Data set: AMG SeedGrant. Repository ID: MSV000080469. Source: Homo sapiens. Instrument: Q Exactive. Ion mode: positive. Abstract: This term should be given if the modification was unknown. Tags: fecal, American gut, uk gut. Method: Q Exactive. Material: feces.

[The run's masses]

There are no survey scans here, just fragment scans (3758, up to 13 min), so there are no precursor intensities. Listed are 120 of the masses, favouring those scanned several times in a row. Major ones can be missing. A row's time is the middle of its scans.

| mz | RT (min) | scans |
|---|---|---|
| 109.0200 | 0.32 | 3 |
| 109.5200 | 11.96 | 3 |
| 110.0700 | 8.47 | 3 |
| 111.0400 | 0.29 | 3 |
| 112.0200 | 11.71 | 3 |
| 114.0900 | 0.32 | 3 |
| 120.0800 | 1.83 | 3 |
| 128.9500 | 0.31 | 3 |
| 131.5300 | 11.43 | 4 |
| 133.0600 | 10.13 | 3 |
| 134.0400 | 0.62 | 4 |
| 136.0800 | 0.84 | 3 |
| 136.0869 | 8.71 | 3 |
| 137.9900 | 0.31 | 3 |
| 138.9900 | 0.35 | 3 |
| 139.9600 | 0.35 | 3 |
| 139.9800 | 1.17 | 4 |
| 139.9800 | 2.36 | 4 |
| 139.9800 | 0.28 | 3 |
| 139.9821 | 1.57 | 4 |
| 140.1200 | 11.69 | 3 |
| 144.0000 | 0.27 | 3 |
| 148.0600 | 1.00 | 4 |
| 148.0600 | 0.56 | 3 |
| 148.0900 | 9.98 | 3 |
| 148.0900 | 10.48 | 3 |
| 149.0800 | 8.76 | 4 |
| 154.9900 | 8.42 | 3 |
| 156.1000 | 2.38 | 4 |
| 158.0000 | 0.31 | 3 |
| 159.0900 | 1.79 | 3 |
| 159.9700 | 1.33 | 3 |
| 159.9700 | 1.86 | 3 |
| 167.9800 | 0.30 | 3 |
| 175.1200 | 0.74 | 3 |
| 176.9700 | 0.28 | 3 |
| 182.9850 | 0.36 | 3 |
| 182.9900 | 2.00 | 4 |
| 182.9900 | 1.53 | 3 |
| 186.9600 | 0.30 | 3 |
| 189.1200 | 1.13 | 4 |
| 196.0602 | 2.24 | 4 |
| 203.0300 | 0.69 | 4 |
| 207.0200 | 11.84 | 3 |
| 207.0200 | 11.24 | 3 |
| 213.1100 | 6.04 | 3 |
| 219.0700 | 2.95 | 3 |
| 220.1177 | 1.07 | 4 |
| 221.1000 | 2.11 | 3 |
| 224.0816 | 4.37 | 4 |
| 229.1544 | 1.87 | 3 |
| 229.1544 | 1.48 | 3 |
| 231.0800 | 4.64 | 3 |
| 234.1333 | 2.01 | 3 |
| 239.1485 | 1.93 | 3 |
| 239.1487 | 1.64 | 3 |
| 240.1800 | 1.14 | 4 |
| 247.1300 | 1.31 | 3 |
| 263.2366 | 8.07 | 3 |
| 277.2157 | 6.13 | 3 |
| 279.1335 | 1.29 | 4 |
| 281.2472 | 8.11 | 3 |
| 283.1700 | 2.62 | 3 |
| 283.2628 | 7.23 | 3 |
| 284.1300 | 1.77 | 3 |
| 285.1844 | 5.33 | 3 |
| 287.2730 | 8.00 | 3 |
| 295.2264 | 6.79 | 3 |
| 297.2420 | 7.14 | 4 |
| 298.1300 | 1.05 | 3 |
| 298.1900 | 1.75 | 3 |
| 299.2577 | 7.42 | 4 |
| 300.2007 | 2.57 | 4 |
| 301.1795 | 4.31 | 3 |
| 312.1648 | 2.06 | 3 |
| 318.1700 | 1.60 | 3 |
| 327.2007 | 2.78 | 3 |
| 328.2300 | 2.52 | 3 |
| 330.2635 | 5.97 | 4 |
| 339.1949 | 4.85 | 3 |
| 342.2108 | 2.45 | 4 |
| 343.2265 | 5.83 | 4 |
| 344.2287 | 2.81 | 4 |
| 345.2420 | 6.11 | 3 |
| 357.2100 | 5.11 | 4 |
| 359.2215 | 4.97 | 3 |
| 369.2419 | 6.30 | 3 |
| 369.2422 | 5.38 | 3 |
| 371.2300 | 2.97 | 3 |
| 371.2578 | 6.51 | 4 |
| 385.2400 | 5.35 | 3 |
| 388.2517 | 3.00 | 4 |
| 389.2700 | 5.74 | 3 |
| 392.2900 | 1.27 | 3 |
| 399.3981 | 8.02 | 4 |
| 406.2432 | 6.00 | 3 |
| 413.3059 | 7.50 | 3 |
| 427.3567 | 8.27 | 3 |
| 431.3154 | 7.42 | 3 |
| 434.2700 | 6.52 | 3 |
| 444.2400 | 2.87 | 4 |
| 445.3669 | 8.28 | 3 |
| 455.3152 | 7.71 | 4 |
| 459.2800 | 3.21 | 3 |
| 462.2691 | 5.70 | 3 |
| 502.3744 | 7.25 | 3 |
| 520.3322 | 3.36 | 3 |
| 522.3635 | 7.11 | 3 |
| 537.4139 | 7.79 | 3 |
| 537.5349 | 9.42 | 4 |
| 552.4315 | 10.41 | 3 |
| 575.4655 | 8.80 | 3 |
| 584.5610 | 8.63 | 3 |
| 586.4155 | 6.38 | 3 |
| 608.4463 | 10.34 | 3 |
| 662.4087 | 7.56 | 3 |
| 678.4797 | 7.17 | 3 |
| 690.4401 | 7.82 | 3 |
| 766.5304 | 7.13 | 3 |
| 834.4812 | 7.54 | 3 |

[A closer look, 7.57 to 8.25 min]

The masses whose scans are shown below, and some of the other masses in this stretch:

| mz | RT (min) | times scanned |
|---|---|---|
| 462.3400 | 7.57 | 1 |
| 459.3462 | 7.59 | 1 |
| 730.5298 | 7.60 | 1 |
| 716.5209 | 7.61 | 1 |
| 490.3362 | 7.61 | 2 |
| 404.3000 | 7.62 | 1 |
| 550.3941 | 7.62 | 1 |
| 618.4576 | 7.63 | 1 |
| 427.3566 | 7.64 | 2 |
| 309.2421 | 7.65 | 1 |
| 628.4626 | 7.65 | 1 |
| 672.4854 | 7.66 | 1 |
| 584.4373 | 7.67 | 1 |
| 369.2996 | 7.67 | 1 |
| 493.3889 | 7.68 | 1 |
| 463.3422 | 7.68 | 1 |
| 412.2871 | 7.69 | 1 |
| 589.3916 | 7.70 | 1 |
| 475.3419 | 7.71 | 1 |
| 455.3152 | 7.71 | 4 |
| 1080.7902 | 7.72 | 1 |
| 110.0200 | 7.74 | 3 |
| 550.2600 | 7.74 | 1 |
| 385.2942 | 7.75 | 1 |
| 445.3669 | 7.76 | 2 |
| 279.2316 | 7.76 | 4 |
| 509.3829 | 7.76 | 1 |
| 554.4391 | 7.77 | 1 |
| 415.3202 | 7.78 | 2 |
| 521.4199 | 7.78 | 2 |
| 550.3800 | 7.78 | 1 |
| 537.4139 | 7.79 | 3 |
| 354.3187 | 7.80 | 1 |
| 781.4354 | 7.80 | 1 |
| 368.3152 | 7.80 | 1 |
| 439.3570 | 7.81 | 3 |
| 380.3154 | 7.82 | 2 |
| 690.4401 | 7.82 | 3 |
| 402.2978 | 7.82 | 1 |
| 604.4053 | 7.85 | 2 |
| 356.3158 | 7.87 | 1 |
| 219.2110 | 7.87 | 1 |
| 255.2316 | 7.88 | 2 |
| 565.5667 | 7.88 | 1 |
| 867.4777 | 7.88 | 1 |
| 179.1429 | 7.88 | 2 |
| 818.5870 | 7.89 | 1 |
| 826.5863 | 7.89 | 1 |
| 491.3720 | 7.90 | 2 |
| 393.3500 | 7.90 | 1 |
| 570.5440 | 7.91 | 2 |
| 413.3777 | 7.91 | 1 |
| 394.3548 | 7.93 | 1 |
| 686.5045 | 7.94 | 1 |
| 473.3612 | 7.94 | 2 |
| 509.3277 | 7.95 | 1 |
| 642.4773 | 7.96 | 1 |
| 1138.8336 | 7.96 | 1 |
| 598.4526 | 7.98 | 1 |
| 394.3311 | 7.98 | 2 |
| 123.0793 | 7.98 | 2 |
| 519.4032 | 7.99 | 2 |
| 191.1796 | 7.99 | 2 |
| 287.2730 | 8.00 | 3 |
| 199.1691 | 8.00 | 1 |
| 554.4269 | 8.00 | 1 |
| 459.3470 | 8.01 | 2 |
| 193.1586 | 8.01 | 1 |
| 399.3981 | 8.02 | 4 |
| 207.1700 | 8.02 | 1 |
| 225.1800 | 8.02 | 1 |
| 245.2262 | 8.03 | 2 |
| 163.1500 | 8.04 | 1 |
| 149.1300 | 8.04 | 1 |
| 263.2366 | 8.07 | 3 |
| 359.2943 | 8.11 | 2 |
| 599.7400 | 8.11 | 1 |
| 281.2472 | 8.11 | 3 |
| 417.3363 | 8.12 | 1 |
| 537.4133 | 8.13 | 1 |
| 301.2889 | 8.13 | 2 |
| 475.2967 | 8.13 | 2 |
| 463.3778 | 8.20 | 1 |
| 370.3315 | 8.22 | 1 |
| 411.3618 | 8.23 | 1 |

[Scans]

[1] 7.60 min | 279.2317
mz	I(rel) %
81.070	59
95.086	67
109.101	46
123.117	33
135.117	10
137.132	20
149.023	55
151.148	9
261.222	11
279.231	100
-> Small ions: 151.148 C11H19+, 137.132 C10H17+, 135.117 C10H15+, 123.117 C9H15+, 109.101 C8H13+, 95.086 C7H11+, 81.070 C6H9+. No formula scored well. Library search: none.

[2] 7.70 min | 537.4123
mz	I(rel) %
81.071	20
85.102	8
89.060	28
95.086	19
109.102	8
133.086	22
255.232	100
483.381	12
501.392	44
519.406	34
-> Small ions: 133.086 C6H13O3+, 109.102 C8H13+, 95.086 C7H11+, 89.060 C4H9O2+, 85.102 C6H13+. Commonly read as 133.086 (polyethylene glycol unit), 89.060 (polyethylene glycol unit), though other structures fit. No formula scored well. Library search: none.

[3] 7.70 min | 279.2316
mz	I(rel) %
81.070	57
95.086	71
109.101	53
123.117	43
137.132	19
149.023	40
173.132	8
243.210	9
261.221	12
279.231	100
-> [M+H]+ of C18H30O2. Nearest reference: FA 18:3; the fit is partial. (fatty acid).
Peak formulas, by exact mass:
  m/z 81.070 C6H9+
  m/z 95.086 C7H11+
  m/z 109.101 C8H13+
  m/z 123.117 C9H15+
  m/z 137.132 C10H17+
  m/z 261.221 C18H29O+ (loss of H2O)
  m/z 279.231 precursor

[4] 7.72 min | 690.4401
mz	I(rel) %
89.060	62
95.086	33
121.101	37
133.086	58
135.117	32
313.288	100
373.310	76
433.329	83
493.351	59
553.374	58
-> Small ions: 135.117 C10H15+, 133.086 C6H13O3+, 121.101 C9H13+, 95.086 C7H11+, 89.060 C4H9O2+. Commonly read as 133.086 (polyethylene glycol unit), 89.060 (polyethylene glycol unit), though other structures fit. No formula scored well. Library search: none.

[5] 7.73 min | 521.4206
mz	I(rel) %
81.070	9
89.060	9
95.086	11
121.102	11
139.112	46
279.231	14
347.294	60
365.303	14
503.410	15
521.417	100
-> Small ions: 139.112 C9H15O+, 121.102 C9H13+, 95.086 C7H11+, 89.060 C4H9O2+, 81.070 C6H9+. No formula scored well. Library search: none.

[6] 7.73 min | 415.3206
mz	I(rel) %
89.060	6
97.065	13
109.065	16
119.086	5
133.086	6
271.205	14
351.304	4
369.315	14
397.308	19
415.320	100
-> Small ions: 133.086 C6H13O3+, 119.086 C9H11+, 109.065 C7H9O+, 97.065 C6H9O+, 89.060 C4H9O2+. Commonly read as 133.086 (polyethylene glycol unit), 89.060 (polyethylene glycol unit), though other structures fit. No formula scored well. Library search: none.

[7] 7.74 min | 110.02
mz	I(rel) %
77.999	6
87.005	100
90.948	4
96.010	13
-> Likely inorganic or metal-containing ion.

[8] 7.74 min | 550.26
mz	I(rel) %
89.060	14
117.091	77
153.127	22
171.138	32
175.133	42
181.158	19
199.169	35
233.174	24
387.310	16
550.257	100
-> Small ions: 153.127 C10H17O+, 117.091 C6H13O2+, 89.060 C4H9O2+. Commonly read as 89.060 (polyethylene glycol unit), though other structures fit. No formula scored well. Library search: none.

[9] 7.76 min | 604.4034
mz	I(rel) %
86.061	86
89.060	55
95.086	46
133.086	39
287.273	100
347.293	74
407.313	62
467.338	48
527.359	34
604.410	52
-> Small ions: 133.086 C6H13O3+, 95.086 C7H11+, 89.060 C4H9O2+, 86.061 C4H8NO+. Commonly read as 133.086 (polyethylene glycol unit), 89.060 (polyethylene glycol unit), though other structures fit. No formula scored well. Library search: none.

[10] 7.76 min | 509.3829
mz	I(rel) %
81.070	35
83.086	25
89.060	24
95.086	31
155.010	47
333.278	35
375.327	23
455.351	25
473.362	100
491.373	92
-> Small ions: 95.086 C7H11+, 89.060 C4H9O2+, 83.086 C6H11+, 81.070 C6H9+. Commonly read as 89.060 (polyethylene glycol unit), though other structures fit. No formula scored well. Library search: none.

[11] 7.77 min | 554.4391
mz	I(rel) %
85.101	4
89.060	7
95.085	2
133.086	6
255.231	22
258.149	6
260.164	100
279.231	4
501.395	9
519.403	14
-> Small ions: 89.060 C4H9O2+. No formula scored well. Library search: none.

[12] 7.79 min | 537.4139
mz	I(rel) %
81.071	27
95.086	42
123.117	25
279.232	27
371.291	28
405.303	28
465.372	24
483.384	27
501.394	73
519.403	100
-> Small ions: 123.117 C9H15+, 95.086 C7H11+, 81.071 C6H9+. No formula scored well. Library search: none.

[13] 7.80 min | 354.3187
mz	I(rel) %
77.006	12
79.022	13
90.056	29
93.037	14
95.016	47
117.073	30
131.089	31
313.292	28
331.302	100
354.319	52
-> Small ions: 90.056 C3H8NO2+. No formula scored well. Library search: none.

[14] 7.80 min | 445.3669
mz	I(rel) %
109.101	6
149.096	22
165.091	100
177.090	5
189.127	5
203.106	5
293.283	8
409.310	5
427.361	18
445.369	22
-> Small ions: 149.096 C10H13O+, 109.101 C8H13+. No formula scored well. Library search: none.

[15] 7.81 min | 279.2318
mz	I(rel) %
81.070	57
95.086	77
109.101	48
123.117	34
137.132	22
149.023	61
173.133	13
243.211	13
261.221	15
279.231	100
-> Small ions: 137.132 C10H17+, 123.117 C9H15+, 109.101 C8H13+, 95.086 C7H11+, 81.070 C6H9+. No formula scored well. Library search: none.

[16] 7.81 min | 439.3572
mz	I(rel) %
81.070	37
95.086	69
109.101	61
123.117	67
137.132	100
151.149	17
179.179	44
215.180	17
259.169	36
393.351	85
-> [M+H-H2O]+ of Betulinic Acid (C30H48O3); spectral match. C=C(C)C1CCC2(C(=O)O)CCC3(C)C(CCC4C5(C)CCC(O)C(C)(C)C5CCC43C)C12.
Peak formulas, by exact mass:
  m/z 81.070 C6H9+
  m/z 95.086 C7H11+
  m/z 109.101 C8H13+
  m/z 123.117 C9H15+
  m/z 137.132 C10H17+
  m/z 151.149 C11H19+
  m/z 179.179 C13H23+
  m/z 215.180 C16H23+
  m/z 259.169 C17H23O2+
  m/z 393.351 C29H45+ (loss of CH2O2)

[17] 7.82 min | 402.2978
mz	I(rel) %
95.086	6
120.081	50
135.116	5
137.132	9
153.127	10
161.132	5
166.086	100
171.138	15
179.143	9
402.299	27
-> C25H39NO3, [M+H]+: FA 16:1 amide of phenylalanine or an isomer (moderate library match). (N-acyl amide).
Peak formulas, by exact mass:
  m/z 95.086 C7H11+
  m/z 120.081 C8H10N+
  m/z 135.116 C10H15+
  m/z 166.086 C9H12NO2+
  m/z 402.299 precursor

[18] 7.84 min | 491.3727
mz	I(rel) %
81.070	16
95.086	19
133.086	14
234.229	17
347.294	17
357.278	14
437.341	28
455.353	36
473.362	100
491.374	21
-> Small ions: 133.086 C6H13O3+, 95.086 C7H11+, 81.070 C6H9+. No formula scored well. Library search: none.

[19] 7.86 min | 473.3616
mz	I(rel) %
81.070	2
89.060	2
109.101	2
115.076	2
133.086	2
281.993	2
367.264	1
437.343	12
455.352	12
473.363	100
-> Small ions: 133.086 C6H13O3+, 115.076 C6H11O2+, 109.101 C8H13+, 89.060 C4H9O2+, 81.070 C6H9+. No formula scored well. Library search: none.

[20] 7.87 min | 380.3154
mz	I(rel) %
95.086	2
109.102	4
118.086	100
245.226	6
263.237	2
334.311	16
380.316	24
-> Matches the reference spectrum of FA 18:2 amide of valine: C23H41NO3, ion [M+H]+. The chain is known only by its carbons and double bonds. Class: N-acyl amide.
Peak formulas, by exact mass:
  m/z 95.086 C7H11+
  m/z 109.102 C8H13+
  m/z 118.086 C5H12NO2+
  m/z 334.311 C22H40NO+ (loss of CH2O2)
  m/z 380.316 precursor

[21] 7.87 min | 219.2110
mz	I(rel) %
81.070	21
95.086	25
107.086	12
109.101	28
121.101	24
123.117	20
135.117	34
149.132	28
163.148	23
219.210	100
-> Small ions: 163.148 C12H19+, 149.132 C11H17+, 135.117 C10H15+, 123.117 C9H15+, 121.101 C9H13+, 109.101 C8H13+, 107.086 C8H11+, 95.086 C7H11+, 81.070 C6H9+. No formula scored well. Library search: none.

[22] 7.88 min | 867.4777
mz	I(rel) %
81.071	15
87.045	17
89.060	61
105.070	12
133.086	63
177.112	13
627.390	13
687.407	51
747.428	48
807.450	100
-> Small ions: 133.086 C6H13O3+, 105.070 C8H9+, 89.060 C4H9O2+, 87.045 C4H7O2+, 81.071 C6H9+. Commonly read as 133.086 (polyethylene glycol unit), 89.060 (polyethylene glycol unit), though other structures fit. No formula scored well. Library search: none.

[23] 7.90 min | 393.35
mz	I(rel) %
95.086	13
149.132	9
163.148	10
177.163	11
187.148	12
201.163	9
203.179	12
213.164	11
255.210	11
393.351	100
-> Small ions: 163.148 C12H19+, 149.132 C11H17+, 95.086 C7H11+. No formula scored well. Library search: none.

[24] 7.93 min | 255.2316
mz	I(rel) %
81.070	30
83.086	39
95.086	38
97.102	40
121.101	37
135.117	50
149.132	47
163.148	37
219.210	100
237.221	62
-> [M+H-H2O]+ of 16-hydroxypalmitic acid (C16H32O3); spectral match. O=C(O)CCCCCCCCCCCCCCCO Shorthand FA 16:0;O. Chain, branch and double-bond positions are not determined. Belongs to Fatty Acyls.
Peak formulas, by exact mass:
  m/z 81.070 C6H9+
  m/z 83.086 C6H11+
  m/z 95.086 C7H11+
  m/z 97.102 C7H13+
  m/z 121.101 C9H13+
  m/z 135.117 C10H15+
  m/z 219.210 C16H27+ (loss of 2 H2O)
  m/z 237.221 C16H29O+ (loss of H2O)

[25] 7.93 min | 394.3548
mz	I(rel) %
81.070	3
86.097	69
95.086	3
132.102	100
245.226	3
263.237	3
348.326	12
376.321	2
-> Small ions: 132.102 C6H14NO2+, 86.097 C5H12N+. Commonly read as 86.097 (leucine or isoleucine immonium), though other structures fit. No formula scored well. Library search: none.

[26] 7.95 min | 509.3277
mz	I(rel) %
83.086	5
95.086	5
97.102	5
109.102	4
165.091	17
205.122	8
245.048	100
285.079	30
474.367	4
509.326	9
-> Small ions: 97.102 C7H13+, 95.086 C7H11+. No formula scored well. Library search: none.

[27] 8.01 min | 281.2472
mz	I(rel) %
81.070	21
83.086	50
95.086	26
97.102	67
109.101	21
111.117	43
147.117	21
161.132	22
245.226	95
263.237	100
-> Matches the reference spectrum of FA 18:2: C18H32O2, ion [M+H]+. Double-bond position and branching are not determined. Class: fatty acid.
Peak formulas, by exact mass:
  m/z 81.070 C6H9+
  m/z 83.086 C6H11+
  m/z 95.086 C7H11+
  m/z 97.102 C7H13+
  m/z 109.101 C8H13+
  m/z 111.117 C8H15+
  m/z 147.117 C11H15+
  m/z 245.226 C18H29+ (loss of 2 H2O)
  m/z 263.237 C18H31O+ (loss of H2O)

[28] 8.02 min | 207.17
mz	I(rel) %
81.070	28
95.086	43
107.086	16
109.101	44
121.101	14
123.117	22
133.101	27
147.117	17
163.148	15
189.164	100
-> No formula scored well. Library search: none.

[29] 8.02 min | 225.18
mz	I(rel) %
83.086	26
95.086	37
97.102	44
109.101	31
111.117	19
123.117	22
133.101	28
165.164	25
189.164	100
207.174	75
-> No formula scored well. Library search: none.

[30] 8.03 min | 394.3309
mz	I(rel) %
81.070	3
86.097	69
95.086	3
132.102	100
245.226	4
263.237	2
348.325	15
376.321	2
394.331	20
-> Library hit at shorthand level: FA 18:2 amide of leucine | C24H43NO3 | [M+H]+.
Peak formulas, by exact mass:
  m/z 81.070 C6H9+
  m/z 86.097 C5H12N+
  m/z 95.086 C7H11+
  m/z 132.102 C6H14NO2+
  m/z 245.226 C18H29+
  m/z 263.237 C18H31O+
  m/z 348.325 C23H42NO+ (loss of CH2O2)
  m/z 394.331 precursor

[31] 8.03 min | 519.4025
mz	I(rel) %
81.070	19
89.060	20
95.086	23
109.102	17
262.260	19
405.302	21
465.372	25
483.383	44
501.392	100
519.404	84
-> Small ions: 109.102 C8H13+, 95.086 C7H11+, 89.060 C4H9O2+, 81.070 C6H9+. Commonly read as 89.060 (polyethylene glycol unit), though other structures fit. No formula scored well. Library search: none.

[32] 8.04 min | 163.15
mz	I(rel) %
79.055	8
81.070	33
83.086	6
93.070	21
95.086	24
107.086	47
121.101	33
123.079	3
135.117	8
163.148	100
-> Small ions: 135.117 C10H15+, 121.101 C9H13+, 107.086 C8H11+, 95.086 C7H11+, 93.070 C7H9+, 83.086 C6H11+, 81.070 C6H9+, 79.055 C6H7+. No formula scored well. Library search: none.

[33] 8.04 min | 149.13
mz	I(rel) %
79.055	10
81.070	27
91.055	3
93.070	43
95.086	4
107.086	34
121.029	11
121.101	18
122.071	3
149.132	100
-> No formula scored well. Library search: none.

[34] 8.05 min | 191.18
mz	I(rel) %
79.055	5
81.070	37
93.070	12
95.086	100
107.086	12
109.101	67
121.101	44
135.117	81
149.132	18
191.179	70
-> Small ions: 149.132 C11H17+, 135.117 C10H15+, 121.101 C9H13+, 109.101 C8H13+, 107.086 C8H11+, 95.086 C7H11+, 93.070 C7H9+, 81.070 C6H9+, 79.055 C6H7+. No formula scored well. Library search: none.

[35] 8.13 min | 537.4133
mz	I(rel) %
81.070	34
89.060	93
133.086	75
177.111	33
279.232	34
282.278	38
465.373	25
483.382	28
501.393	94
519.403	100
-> Small ions: 133.086 C6H13O3+, 89.060 C4H9O2+, 81.070 C6H9+. Commonly read as 133.086 (polyethylene glycol unit), 89.060 (polyethylene glycol unit), though other structures fit. No formula scored well. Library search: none.

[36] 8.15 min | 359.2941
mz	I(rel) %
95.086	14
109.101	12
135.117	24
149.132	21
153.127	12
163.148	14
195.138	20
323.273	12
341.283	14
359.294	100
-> [M+H-H2O]+, C24H40O3, CC(CCC(=O)O)C1CCC2C3CCC4CC(O)CCC4(C)C3CCC12C, Lithocholic acid [level 2]. (Steroids and steroid derivatives).
Peak formulas, by exact mass:
  m/z 95.086 C7H11+
  m/z 109.101 C8H13+
  m/z 135.117 C10H15+
  m/z 149.132 C11H17+
  m/z 163.148 C12H19+
  m/z 195.138 C12H19O2+
  m/z 323.273 C24H35+ (loss of 2 H2O)
  m/z 341.283 C24H37O+ (loss of H2O)
  m/z 359.294 precursor

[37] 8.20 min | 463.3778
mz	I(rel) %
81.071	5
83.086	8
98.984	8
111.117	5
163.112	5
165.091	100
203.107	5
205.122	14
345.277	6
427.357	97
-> Small ions: 111.117 C8H15+, 83.086 C6H11+. No formula scored well. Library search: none.

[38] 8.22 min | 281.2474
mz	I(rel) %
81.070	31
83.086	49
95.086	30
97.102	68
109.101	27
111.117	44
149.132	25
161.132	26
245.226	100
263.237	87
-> FA 18:2, C18H32O2, [M+H]+ (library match). Compound class: fatty acid.
Peak formulas, by exact mass:
  m/z 81.070 C6H9+
  m/z 83.086 C6H11+
  m/z 95.086 C7H11+
  m/z 97.102 C7H13+
  m/z 109.101 C8H13+
  m/z 111.117 C8H15+
  m/z 149.132 C11H17+
  m/z 245.226 C18H29+ (loss of 2 H2O)
  m/z 263.237 C18H31O+ (loss of H2O)

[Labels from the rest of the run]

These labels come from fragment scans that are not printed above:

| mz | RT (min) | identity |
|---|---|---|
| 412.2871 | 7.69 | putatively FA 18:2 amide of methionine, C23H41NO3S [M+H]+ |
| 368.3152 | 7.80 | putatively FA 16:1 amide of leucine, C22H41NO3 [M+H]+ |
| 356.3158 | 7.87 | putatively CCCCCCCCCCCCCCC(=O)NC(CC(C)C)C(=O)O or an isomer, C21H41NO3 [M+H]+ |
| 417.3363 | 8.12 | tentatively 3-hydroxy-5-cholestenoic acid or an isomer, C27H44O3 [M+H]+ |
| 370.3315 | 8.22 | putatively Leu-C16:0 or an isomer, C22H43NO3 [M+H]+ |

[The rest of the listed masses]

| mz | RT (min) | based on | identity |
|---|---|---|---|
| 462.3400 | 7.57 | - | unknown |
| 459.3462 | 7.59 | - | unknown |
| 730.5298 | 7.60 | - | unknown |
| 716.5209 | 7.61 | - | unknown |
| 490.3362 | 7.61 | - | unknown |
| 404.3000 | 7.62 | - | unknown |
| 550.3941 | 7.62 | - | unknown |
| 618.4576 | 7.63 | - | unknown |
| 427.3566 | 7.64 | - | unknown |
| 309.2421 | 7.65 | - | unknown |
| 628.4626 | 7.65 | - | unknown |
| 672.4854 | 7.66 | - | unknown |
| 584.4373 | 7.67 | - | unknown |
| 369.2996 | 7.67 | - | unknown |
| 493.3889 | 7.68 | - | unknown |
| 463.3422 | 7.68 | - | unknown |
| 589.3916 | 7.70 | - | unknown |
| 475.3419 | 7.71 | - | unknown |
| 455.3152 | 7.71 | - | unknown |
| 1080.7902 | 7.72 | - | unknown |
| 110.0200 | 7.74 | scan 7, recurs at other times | probably an inorganic or metal-containing ion (perhaps background, or a peak's tail) |
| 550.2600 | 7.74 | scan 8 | unknown |
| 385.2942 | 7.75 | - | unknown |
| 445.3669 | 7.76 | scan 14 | unknown |
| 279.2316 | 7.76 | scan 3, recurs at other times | tentatively FA 18:3 or an isomer, C18H30O2 [M+H]+ (perhaps background, or a peak's tail) |
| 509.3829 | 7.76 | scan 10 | unknown |
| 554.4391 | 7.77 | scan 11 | unknown |
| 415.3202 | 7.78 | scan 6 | unknown |
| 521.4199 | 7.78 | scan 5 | unknown |
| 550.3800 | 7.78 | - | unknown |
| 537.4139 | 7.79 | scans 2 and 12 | unknown |
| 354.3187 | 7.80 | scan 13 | unknown |
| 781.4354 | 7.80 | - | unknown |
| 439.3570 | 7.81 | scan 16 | putatively Betulinic Acid, C30H48O3 [M+H-H2O]+ |
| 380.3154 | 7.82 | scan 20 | putatively FA 18:2 amide of valine, C23H41NO3 [M+H]+ |
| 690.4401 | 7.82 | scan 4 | unknown |
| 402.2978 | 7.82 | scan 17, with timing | tentatively FA 16:1 amide of phenylalanine or an isomer, C25H39NO3 [M+H]+, though it may just be [M+Na]+ of the molecule that gives 380.3154 (putatively FA 18:2 amide of valine) |
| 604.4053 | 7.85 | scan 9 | unknown |
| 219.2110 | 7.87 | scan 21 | unknown |
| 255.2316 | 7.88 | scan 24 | putatively 16-hydroxypalmitic acid or an isomer, C16H32O3 [M+H-H2O]+ |
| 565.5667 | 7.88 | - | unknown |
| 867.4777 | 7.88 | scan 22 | unknown |
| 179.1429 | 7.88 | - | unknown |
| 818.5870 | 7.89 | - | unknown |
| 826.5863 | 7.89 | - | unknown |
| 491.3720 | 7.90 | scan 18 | unknown |
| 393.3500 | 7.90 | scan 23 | unknown |
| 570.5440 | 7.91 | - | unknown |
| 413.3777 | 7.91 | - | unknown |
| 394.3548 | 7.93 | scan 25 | unknown |
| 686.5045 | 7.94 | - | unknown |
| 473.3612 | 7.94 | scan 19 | unknown |
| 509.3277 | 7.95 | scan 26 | unknown |
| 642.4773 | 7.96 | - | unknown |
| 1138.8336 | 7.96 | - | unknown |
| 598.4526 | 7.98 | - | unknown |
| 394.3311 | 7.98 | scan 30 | putatively FA 18:2 amide of leucine, C24H43NO3 [M+H]+ |
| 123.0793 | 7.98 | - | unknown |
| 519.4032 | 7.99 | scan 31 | unknown |
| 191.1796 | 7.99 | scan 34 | unknown |
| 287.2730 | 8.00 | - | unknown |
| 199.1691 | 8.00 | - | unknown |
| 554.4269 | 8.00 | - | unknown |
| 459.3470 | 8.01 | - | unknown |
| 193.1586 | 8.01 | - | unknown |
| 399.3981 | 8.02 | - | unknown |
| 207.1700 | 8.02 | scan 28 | unknown |
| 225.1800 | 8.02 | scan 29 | unknown |
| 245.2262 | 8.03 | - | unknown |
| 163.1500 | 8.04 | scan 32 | unknown |
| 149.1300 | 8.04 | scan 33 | unknown |
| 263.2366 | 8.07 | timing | probably [M+H-H2O]+ of the molecule that gives 281.2472 (putatively FA 18:2) |
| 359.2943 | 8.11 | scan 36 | putatively Lithocholic acid, C24H40O3 [M+H-H2O]+ |
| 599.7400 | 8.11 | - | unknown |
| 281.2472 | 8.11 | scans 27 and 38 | putatively FA 18:2, C18H32O2 [M+H]+ |
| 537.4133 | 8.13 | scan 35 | unknown |
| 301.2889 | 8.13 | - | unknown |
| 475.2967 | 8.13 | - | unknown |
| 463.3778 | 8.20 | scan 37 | unknown |
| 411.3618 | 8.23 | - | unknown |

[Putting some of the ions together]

- At 8.11 min, 2 masses probably come from one molecule, putatively FA 18:2 (C18H32O2): 281.2472 [M+H]+ and 263.2366 [M+H-H2O]+.